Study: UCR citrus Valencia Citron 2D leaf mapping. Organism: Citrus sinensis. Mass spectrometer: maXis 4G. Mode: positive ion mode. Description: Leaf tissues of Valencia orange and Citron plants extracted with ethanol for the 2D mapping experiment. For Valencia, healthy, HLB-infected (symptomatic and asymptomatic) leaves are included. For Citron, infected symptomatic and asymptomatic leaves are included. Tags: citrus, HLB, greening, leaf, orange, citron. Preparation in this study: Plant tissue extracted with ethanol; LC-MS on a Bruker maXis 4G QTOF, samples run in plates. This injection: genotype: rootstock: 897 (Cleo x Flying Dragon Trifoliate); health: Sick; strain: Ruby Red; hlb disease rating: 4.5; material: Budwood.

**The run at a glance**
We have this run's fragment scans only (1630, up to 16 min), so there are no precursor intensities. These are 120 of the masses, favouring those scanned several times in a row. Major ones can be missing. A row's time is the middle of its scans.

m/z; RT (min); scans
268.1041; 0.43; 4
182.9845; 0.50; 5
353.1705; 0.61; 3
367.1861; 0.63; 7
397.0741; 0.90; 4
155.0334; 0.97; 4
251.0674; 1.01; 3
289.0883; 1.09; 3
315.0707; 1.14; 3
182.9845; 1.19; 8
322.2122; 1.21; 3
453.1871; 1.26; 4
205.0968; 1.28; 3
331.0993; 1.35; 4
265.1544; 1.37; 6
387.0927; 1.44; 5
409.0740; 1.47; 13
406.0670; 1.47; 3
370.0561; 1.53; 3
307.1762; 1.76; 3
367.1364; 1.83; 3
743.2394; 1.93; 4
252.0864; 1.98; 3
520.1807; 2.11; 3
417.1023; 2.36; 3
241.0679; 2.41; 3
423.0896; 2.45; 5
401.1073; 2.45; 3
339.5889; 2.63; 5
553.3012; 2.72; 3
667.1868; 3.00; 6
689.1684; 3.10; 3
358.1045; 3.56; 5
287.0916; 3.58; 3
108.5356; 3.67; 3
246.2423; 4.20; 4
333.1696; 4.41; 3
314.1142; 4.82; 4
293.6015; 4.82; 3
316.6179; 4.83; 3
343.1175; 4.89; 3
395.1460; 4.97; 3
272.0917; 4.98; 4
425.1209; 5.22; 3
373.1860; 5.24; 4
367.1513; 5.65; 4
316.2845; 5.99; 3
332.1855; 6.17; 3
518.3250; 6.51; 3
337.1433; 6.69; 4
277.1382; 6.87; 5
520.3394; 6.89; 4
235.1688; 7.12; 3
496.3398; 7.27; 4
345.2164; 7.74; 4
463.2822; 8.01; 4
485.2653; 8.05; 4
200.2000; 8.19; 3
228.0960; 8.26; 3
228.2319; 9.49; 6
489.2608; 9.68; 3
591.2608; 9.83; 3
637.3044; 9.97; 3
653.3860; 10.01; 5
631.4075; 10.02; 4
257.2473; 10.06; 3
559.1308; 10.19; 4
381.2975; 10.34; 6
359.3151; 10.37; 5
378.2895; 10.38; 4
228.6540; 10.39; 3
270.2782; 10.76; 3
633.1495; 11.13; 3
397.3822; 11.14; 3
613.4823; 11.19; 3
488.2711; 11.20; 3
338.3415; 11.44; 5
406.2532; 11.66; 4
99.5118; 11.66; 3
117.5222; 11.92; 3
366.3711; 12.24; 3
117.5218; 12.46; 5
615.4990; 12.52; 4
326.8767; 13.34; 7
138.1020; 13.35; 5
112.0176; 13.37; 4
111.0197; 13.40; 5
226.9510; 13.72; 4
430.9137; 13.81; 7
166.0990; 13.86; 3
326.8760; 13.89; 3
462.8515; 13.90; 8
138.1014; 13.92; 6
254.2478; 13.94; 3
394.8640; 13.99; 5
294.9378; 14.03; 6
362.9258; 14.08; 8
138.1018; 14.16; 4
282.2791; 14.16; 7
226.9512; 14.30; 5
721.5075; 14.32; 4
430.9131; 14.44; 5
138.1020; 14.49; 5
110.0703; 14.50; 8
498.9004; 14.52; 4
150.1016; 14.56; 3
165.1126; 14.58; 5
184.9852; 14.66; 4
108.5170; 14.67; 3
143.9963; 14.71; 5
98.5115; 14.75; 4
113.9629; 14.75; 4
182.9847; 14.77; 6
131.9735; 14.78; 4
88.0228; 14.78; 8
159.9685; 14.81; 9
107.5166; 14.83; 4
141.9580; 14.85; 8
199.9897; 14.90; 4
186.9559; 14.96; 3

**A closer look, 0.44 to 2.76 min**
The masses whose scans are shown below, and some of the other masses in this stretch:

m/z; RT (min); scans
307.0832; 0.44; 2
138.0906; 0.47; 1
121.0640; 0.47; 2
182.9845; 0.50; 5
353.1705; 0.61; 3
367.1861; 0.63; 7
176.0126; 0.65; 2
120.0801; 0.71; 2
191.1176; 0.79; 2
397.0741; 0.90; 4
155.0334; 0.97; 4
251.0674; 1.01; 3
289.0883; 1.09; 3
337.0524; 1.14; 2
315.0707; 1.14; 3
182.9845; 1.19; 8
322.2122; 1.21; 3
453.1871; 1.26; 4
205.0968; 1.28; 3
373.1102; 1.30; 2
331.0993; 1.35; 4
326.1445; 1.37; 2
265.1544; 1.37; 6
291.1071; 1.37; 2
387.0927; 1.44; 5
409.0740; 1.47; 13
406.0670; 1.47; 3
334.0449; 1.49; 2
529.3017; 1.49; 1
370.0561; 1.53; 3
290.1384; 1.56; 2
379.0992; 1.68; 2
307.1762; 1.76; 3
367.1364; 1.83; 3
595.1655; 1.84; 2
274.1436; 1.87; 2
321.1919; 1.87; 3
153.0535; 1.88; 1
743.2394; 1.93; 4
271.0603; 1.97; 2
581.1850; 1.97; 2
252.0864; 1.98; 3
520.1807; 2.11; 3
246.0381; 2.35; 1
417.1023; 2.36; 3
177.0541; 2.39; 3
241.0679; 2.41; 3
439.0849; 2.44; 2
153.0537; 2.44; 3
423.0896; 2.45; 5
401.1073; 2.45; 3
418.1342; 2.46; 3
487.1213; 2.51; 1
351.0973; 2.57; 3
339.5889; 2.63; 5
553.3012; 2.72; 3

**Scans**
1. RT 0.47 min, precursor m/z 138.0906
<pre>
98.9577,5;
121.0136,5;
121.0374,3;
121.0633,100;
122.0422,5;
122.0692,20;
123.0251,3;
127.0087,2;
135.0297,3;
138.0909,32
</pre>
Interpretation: The ion is C8H12NO+. A better scan would help confirm this. (p = 0.98).
Peak assignments:
121.0633 C8H9O+
138.0909 precursor

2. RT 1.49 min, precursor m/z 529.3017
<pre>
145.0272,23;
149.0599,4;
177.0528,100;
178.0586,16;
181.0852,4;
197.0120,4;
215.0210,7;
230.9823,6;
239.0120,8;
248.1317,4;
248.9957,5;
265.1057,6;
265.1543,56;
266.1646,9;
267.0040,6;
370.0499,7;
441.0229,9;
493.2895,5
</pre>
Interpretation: Ion formula probably C28H41N4O6+. (p = 0.58).
Peak assignments:
145.0272 C9H5O2+
177.0528 C10H9O3+
265.1543 C14H21N2O3+
266.1646 C17H20N3+

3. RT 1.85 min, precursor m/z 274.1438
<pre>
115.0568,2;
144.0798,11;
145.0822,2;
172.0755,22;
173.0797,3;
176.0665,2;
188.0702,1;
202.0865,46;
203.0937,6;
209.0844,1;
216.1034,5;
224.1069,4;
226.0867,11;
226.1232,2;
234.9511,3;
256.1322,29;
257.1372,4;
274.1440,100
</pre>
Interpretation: Ion C16H20NO3+, likely [M+H]+ of C16H19NO3; structure open. (p = 0.92).
Peak assignments:
144.0798 C10H10N+
172.0755 C11H10NO+
202.0865 C12H12NO2+
224.1069 C15H14NO+
226.0867 C14H12NO2+
226.1232 C15H16NO+
256.1322 C16H18NO2+
274.1440 precursor
Chance of each structure:
COc1c(CC2OC2(C)C)c(=O)n(C)c2ccccc12 as [M+H]+ 14%
Edulinine, COc1c(CC(O)C(C)(C)O)c(=O)n(C)c2ccccc12 as [M+H-H2O]+ 11%
Orijanone, COc1c(CC(=O)C(C)C)c(=O)n(C)c2ccccc12 as [M+H]+ 11%
COc1c2c(nc3c(C)cccc13)OC(C(C)(C)O)C2 as [M+H]+ (in silico) 6%
not listed 58%

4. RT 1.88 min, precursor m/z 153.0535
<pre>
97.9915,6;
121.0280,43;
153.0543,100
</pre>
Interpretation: Ion formula probably C8H9O3+. May be an in-source fragment. (p = 0.50).
Peak assignments:
121.0280 C7H5O2+
153.0543 precursor

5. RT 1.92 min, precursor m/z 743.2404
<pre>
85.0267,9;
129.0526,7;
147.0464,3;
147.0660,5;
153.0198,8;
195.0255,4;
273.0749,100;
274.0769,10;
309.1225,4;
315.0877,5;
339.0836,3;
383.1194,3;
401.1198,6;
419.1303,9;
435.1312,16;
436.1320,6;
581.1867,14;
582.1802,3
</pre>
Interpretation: Ion C33H43O19+, likely [M+H]+ of C33H42O19; structure open. (p = 0.97). Likely class: Flavonoids.
Peak assignments:
85.0267 C4H5O2+
129.0526 C6H9O3+
273.0749 C15H13O5+
315.0877 C10H19O11+
401.1198 C21H21O8+
419.1303 C21H23O9+
435.1312 C14H27O15+

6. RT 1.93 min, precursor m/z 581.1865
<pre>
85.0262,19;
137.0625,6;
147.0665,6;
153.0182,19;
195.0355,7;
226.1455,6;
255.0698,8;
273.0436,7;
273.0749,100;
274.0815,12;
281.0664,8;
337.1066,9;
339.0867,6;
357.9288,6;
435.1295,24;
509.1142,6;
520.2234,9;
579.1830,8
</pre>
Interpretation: The ion is C27H33O14+. (p = 1.00). Likely class: Flavonoids.
Peak assignments:
153.0182 C7H5O4+
255.0698 C8H15O9+
273.0436 C7H13O11+
273.0749 C15H13O5+
281.0664 C13H13O7+
337.1066 C20H17O5+
339.0867 C19H15O6+
435.1295 C21H23O10+

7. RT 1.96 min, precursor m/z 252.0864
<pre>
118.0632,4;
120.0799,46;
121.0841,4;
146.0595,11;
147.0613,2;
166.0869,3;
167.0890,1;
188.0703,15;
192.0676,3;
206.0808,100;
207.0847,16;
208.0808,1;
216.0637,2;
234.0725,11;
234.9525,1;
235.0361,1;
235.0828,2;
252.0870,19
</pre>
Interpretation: The ion is C12H14NO5+. (p = 1.00).
Peak assignments:
120.0799 C8H10N+
146.0595 C9H8NO+
188.0703 C11H10NO2+
206.0808 C11H12NO3+
252.0870 precursor

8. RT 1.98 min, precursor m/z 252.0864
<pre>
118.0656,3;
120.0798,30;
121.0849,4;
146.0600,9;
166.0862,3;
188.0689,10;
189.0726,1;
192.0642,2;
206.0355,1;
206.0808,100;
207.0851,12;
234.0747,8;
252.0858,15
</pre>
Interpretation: The ion is C12H14NO5+. (p = 1.00).
Peak assignments:
120.0798 C8H10N+
146.0600 C9H8NO+
188.0689 C11H10NO2+
206.0808 C11H12NO3+
234.0747 C12H12NO4+
252.0858 precursor

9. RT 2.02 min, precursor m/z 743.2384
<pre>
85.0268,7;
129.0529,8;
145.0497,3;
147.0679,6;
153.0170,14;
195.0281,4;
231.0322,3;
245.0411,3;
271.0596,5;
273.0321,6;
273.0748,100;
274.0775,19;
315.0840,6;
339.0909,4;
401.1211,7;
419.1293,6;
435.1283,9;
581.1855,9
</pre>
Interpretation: Ion C33H43O19+, likely [M+H]+ of C33H42O19; structure open. (p = 0.97).
Peak assignments:
85.0268 C4H5O2+
129.0529 C6H9O3+
153.0170 C7H5O4+
195.0281 C9H7O5+
271.0596 C15H11O5+
273.0748 C15H13O5+
315.0840 C17H15O6+
339.0909 C12H19O11+
401.1211 C21H21O8+
419.1293 C21H23O9+
581.1855 C27H33O14+

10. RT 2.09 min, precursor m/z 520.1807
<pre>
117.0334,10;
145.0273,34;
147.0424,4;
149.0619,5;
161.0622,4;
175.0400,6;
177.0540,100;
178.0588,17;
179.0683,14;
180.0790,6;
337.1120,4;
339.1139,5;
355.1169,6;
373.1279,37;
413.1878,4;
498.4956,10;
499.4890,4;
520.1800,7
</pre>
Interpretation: The ion is C25H30NO11+. (p = 0.97). Likely class: Carboxylic acids and derivatives.
Peak assignments:
117.0334 C8H5O+
145.0273 C9H5O2+
177.0540 C10H9O3+
179.0683 C10H11O3+
180.0790 C13H10N+
355.1169 C20H19O6+
373.1279 C20H21O7+
520.1800 precursor

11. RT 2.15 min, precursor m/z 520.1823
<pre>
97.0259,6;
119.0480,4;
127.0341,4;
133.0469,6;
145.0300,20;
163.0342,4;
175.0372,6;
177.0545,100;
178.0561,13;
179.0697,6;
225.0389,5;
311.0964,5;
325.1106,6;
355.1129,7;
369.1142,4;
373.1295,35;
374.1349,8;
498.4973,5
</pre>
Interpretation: Ion C25H30NO11+, likely [M+H]+ of C25H29NO11; structure open. (p = 0.92).
Peak assignments:
119.0480 C8H7O+
175.0372 C10H7O3+
177.0545 C10H9O3+
179.0697 C10H11O3+
225.0389 C10H9O6+
311.0964 C11H19O10+
325.1106 C12H21O10+
355.1129 C20H19O6+
369.1142 C17H21O9+
Chance of each structure for C25H29NO11 [M+H]+:
COc1cc(C(O)C(CO)Oc2ccc(C=CC(=O)NC(CCC(=O)O)C(=O)O)cc2OC)ccc1O (in silico) 21%
not listed 79%

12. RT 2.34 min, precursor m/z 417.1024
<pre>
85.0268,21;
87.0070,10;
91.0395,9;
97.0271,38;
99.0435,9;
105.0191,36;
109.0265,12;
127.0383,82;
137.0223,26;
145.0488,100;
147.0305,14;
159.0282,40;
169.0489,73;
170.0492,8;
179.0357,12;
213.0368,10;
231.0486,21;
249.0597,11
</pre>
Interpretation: Ion C17H21O12+, likely [M+H]+ of C17H20O12; structure open. (p = 0.97).
Peak assignments:
85.0268 C4H5O2+
87.0070 C3H3O3+
91.0395 C3H7O3+
97.0271 C5H5O2+
99.0435 C5H7O2+
105.0191 C3H5O4+
109.0265 C6H5O2+
127.0383 C6H7O3+
137.0223 C7H5O3+
145.0488 C6H9O4+
159.0282 C6H7O5+
169.0489 C8H9O4+
213.0368 C9H9O6+
231.0486 C9H11O7+
249.0597 C9H13O8+

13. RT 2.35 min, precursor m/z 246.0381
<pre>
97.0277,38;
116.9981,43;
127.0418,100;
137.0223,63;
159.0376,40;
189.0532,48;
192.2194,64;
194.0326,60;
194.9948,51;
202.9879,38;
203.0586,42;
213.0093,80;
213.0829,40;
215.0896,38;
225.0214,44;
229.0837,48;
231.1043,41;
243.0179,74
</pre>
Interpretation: No annotation.

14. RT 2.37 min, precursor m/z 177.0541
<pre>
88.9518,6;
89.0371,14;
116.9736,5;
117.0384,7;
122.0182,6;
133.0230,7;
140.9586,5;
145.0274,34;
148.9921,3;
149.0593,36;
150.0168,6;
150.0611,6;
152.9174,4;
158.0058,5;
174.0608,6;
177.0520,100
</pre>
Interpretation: The ion is C10H9O3+. May be an in-source fragment. (p = 0.98).
Peak assignments:
89.0371 C7H5+
145.0274 C9H5O2+
149.0593 C9H9O2+
177.0520 precursor

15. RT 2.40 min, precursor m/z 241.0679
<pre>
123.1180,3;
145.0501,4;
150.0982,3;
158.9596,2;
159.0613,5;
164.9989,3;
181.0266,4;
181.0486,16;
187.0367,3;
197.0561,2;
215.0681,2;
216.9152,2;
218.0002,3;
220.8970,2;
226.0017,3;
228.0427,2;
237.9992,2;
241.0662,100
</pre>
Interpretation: [M+Na]+ of C9H14O6; a weak lead is triacetin, CC(=O)OCC(COC(C)=O)OC(C)=O or something close to it.

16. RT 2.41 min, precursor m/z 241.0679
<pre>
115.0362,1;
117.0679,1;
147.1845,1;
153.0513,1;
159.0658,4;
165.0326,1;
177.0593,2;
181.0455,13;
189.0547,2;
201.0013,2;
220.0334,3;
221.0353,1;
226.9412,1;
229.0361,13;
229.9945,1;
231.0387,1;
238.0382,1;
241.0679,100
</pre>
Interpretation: [M+Na]+ of C9H14O6; best candidate, uncertain: triacetin, CC(=O)OCC(COC(C)=O)OC(C)=O.

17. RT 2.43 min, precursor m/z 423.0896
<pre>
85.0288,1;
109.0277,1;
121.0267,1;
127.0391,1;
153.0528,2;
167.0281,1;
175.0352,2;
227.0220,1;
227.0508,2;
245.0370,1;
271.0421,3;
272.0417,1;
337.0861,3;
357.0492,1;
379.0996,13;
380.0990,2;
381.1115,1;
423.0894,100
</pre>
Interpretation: Ion C17H20NaO11+, likely [M+Na]+ of C17H20O11; structure open. (p = 0.94). Likely class: Organooxygen compounds.
Peak assignments:
85.0288 C4H5O2+
109.0277 C6H5O2+
127.0391 C6H7O3+
175.0352 C8H8NaO3+
227.0508 C8H12NaO6+
337.0861 C14H18NaO8+
379.0996 C16H20NaO9+
423.0894 precursor
Chance of each structure for C17H20O11 [M+Na]+:
COC(=O)c1ccccc1OC1OC(COC(=O)CC(=O)O)C(O)C(O)C1O (in silico) 21%
not listed 79%

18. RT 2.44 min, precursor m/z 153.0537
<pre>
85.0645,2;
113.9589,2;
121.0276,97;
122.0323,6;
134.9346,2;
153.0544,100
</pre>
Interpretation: Ion C8H9O3+, likely [M+H]+ of C8H8O3; structure open. A better scan would help confirm this. (p = 0.77).
Peak assignments:
121.0276 C7H5O2+
153.0544 precursor
Chance of each structure for C8H8O3 [M+H]+:
Methyl salicylate, COC(=O)c1ccccc1O 12%
methyl oxepine-4-carboxylate, COC(=O)C1=CC=COC=C1 7%
not listed 81%

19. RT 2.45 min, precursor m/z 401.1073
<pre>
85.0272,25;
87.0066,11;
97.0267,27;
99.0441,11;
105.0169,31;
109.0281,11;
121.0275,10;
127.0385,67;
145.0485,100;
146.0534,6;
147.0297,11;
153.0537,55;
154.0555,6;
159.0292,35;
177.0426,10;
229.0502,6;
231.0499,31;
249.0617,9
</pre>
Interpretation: Comes out with scan 17, and together they fit one molecule, C17H20O11, as [M+Na]+ there and [M+H]+ here. That would make the ion C17H21O11+.
Peak assignments:
85.0272 C4H5O2+
87.0066 C3H3O3+
97.0267 C5H5O2+
99.0441 C5H7O2+
105.0169 C3H5O4+
109.0281 C6H5O2+
121.0275 C7H5O2+
127.0385 C6H7O3+
145.0485 C6H9O4+
153.0537 C8H9O3+
159.0292 C6H7O5+
231.0499 C9H11O7+
Chance of each structure for C17H20O11 [M+H]+:
COC(=O)c1ccccc1OC1OC(COC(=O)CC(=O)O)C(O)C(O)C1O (in silico) 18%
not listed 82%

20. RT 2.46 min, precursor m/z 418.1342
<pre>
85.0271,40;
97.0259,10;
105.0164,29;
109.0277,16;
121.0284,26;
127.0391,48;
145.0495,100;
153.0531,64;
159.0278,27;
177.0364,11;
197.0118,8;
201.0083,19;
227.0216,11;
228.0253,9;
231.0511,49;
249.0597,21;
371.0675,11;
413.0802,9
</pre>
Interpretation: Appears at about the same time as scan 17, and the two masses fit one molecule, C17H20O11, as [M+Na]+ there and [M+NH4]+ here. That would make the ion C17H24NO11+.
Peak assignments:
85.0271 C4H5O2+
105.0164 C3H5O4+
109.0277 C6H5O2+
121.0284 C7H5O2+
127.0391 C6H7O3+
145.0495 C6H9O4+
153.0531 C8H9O3+
159.0278 C6H7O5+
249.0597 C9H13O8+
Chance of each structure for C17H20O11 [M+NH4]+:
COC(=O)c1ccccc1OC1OC(COC(=O)CC(=O)O)C(O)C(O)C1O (in silico) 11%
not listed 89%

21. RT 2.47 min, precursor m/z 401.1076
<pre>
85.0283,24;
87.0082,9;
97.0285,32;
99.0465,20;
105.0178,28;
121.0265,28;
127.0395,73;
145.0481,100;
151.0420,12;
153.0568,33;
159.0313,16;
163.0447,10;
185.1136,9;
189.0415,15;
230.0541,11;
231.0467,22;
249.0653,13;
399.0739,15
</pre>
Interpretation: Elutes with scan 17, and together they fit one molecule, C17H20O11, as [M+Na]+ there and [M+H]+ here. That would make the ion C17H21O11+.
Peak assignments:
85.0283 C4H5O2+
87.0082 C3H3O3+
97.0285 C5H5O2+
105.0178 C3H5O4+
121.0265 C7H5O2+
127.0395 C6H7O3+
145.0481 C6H9O4+
231.0467 C9H11O7+
Chance of each structure for C17H20O11 [M+H]+:
COC(=O)c1ccccc1OC1OC(COC(=O)CC(=O)O)C(O)C(O)C1O (in silico) 18%
not listed 82%

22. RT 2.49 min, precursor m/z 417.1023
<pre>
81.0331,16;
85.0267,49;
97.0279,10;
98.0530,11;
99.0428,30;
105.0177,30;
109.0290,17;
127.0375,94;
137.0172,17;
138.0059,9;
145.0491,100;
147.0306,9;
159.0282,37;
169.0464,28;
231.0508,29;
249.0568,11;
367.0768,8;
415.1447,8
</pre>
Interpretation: Ion C17H21O12+, likely [M+H]+ of C17H20O12; structure open. (p = 0.93).
Peak assignments:
81.0331 C5H5O+
85.0267 C4H5O2+
97.0279 C5H5O2+
99.0428 C5H7O2+
105.0177 C3H5O4+
109.0290 C6H5O2+
127.0375 C6H7O3+
145.0491 C6H9O4+
159.0282 C6H7O5+
231.0508 C9H11O7+

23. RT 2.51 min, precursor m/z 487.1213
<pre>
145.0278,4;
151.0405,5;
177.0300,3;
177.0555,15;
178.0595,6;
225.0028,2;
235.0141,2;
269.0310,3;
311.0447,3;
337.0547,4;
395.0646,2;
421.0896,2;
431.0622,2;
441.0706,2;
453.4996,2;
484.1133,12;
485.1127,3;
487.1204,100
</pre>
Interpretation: Ion formula probably C22H24NaO11+.

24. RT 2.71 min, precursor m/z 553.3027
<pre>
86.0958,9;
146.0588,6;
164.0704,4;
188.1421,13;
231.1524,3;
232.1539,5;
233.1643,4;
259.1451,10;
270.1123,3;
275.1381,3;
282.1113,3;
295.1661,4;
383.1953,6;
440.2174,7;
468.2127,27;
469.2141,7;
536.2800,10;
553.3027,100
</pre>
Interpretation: The ion is C30H41N4O6+. (p = 0.93).
Peak assignments:
86.0958 C5H12N+
146.0588 C9H8NO+
164.0704 C9H10NO2+
188.1421 C13H18N+
232.1539 C11H22NO4+
233.1643 C14H21N2O+
270.1123 C16H16NO3+
275.1381 C15H19N2O3+
282.1113 C17H16NO3+
468.2127 C25H30N3O6+
553.3027 precursor

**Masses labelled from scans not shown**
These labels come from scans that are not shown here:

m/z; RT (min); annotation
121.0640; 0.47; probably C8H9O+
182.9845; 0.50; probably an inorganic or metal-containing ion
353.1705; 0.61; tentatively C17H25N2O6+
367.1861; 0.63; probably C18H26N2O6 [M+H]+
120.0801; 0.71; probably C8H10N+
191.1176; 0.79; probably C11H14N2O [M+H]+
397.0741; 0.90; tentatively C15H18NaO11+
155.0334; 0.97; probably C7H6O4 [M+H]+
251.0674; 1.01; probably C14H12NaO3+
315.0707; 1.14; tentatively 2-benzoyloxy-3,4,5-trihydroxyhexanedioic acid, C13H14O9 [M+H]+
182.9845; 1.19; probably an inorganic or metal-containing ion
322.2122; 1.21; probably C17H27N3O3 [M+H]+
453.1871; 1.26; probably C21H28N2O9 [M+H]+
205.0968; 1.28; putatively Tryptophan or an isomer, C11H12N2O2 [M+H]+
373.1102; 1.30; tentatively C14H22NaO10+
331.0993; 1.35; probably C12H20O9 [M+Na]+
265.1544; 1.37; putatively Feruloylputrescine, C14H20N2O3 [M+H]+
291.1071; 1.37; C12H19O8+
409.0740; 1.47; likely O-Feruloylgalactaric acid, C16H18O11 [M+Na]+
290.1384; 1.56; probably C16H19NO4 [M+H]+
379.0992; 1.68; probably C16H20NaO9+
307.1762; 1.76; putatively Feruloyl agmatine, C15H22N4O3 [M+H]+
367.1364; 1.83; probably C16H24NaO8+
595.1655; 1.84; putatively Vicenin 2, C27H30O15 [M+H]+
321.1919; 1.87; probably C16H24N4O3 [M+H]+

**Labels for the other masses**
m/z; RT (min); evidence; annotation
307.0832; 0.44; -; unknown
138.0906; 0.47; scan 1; probably C8H12NO+
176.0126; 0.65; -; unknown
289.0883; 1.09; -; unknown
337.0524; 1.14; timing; probably [M+Na]+ of the molecule that gives 315.0707 (C13H14O9)
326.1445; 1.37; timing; probably [M+NH4]+ of the molecule that gives 331.0993 (C12H20O9)
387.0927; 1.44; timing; probably [M+H]+ of the molecule that gives 409.0740 (likely O-Feruloylgalactaric acid)
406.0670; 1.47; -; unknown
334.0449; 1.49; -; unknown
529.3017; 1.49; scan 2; tentatively C28H41N4O6+
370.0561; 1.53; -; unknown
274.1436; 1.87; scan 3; probably C16H19NO3 [M+H]+
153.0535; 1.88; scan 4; tentatively C8H9O3+
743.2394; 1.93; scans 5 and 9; probably C33H42O19 [M+H]+
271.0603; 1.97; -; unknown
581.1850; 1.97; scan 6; C27H33O14+
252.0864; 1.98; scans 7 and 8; C12H14NO5+
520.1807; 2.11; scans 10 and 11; probably C25H29NO11 [M+H]+
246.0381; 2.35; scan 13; unknown
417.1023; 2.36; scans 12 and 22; probably C17H20O12 [M+H]+
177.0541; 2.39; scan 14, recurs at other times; C10H9O3+ (perhaps background, or a peak's tail)
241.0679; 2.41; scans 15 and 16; tentatively triacetin or an isomer, C9H14O6 [M+Na]+
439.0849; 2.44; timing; probably [M+Na]+ of the molecule that gives 417.1023 (C17H20O12)
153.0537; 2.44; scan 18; probably C8H8O3 [M+H]+
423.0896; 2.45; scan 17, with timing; probably [M+Na]+ of the molecule that gives 401.1073 (C17H20O11)
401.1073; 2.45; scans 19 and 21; probably C17H20O11 [M+H]+
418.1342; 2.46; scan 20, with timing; probably [M+NH4]+ of the molecule that gives 401.1073 (C17H20O11)
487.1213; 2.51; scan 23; tentatively C22H24NaO11+
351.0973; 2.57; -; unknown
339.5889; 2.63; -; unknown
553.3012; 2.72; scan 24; C30H41N4O6+

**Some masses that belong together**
- At 1.14 min, 2 masses probably come from one molecule, tentatively 2-benzoyloxy-3,4,5-trihydroxyhexanedioic acid (C13H14O9): 315.0707 [M+H]+ and 337.0524 [M+Na]+.
- At 1.35 min, 2 masses probably come from one molecule, C12H20O9: 331.0993 [M+Na]+ and 326.1445 [M+NH4]+.
- At 1.47 min, 2 masses probably come from one molecule, likely O-Feruloylgalactaric acid (C16H18O11): 409.0740 [M+Na]+ and 387.0927 [M+H]+.
- At 2.36 min, 2 masses probably come from one molecule, C17H20O12: 417.1023 [M+H]+ and 439.0849 [M+Na]+.
- At 2.45 min, 3 masses probably come from one molecule, C17H20O11: 401.1073 [M+H]+, 423.0896 [M+Na]+ and 418.1342 [M+NH4]+.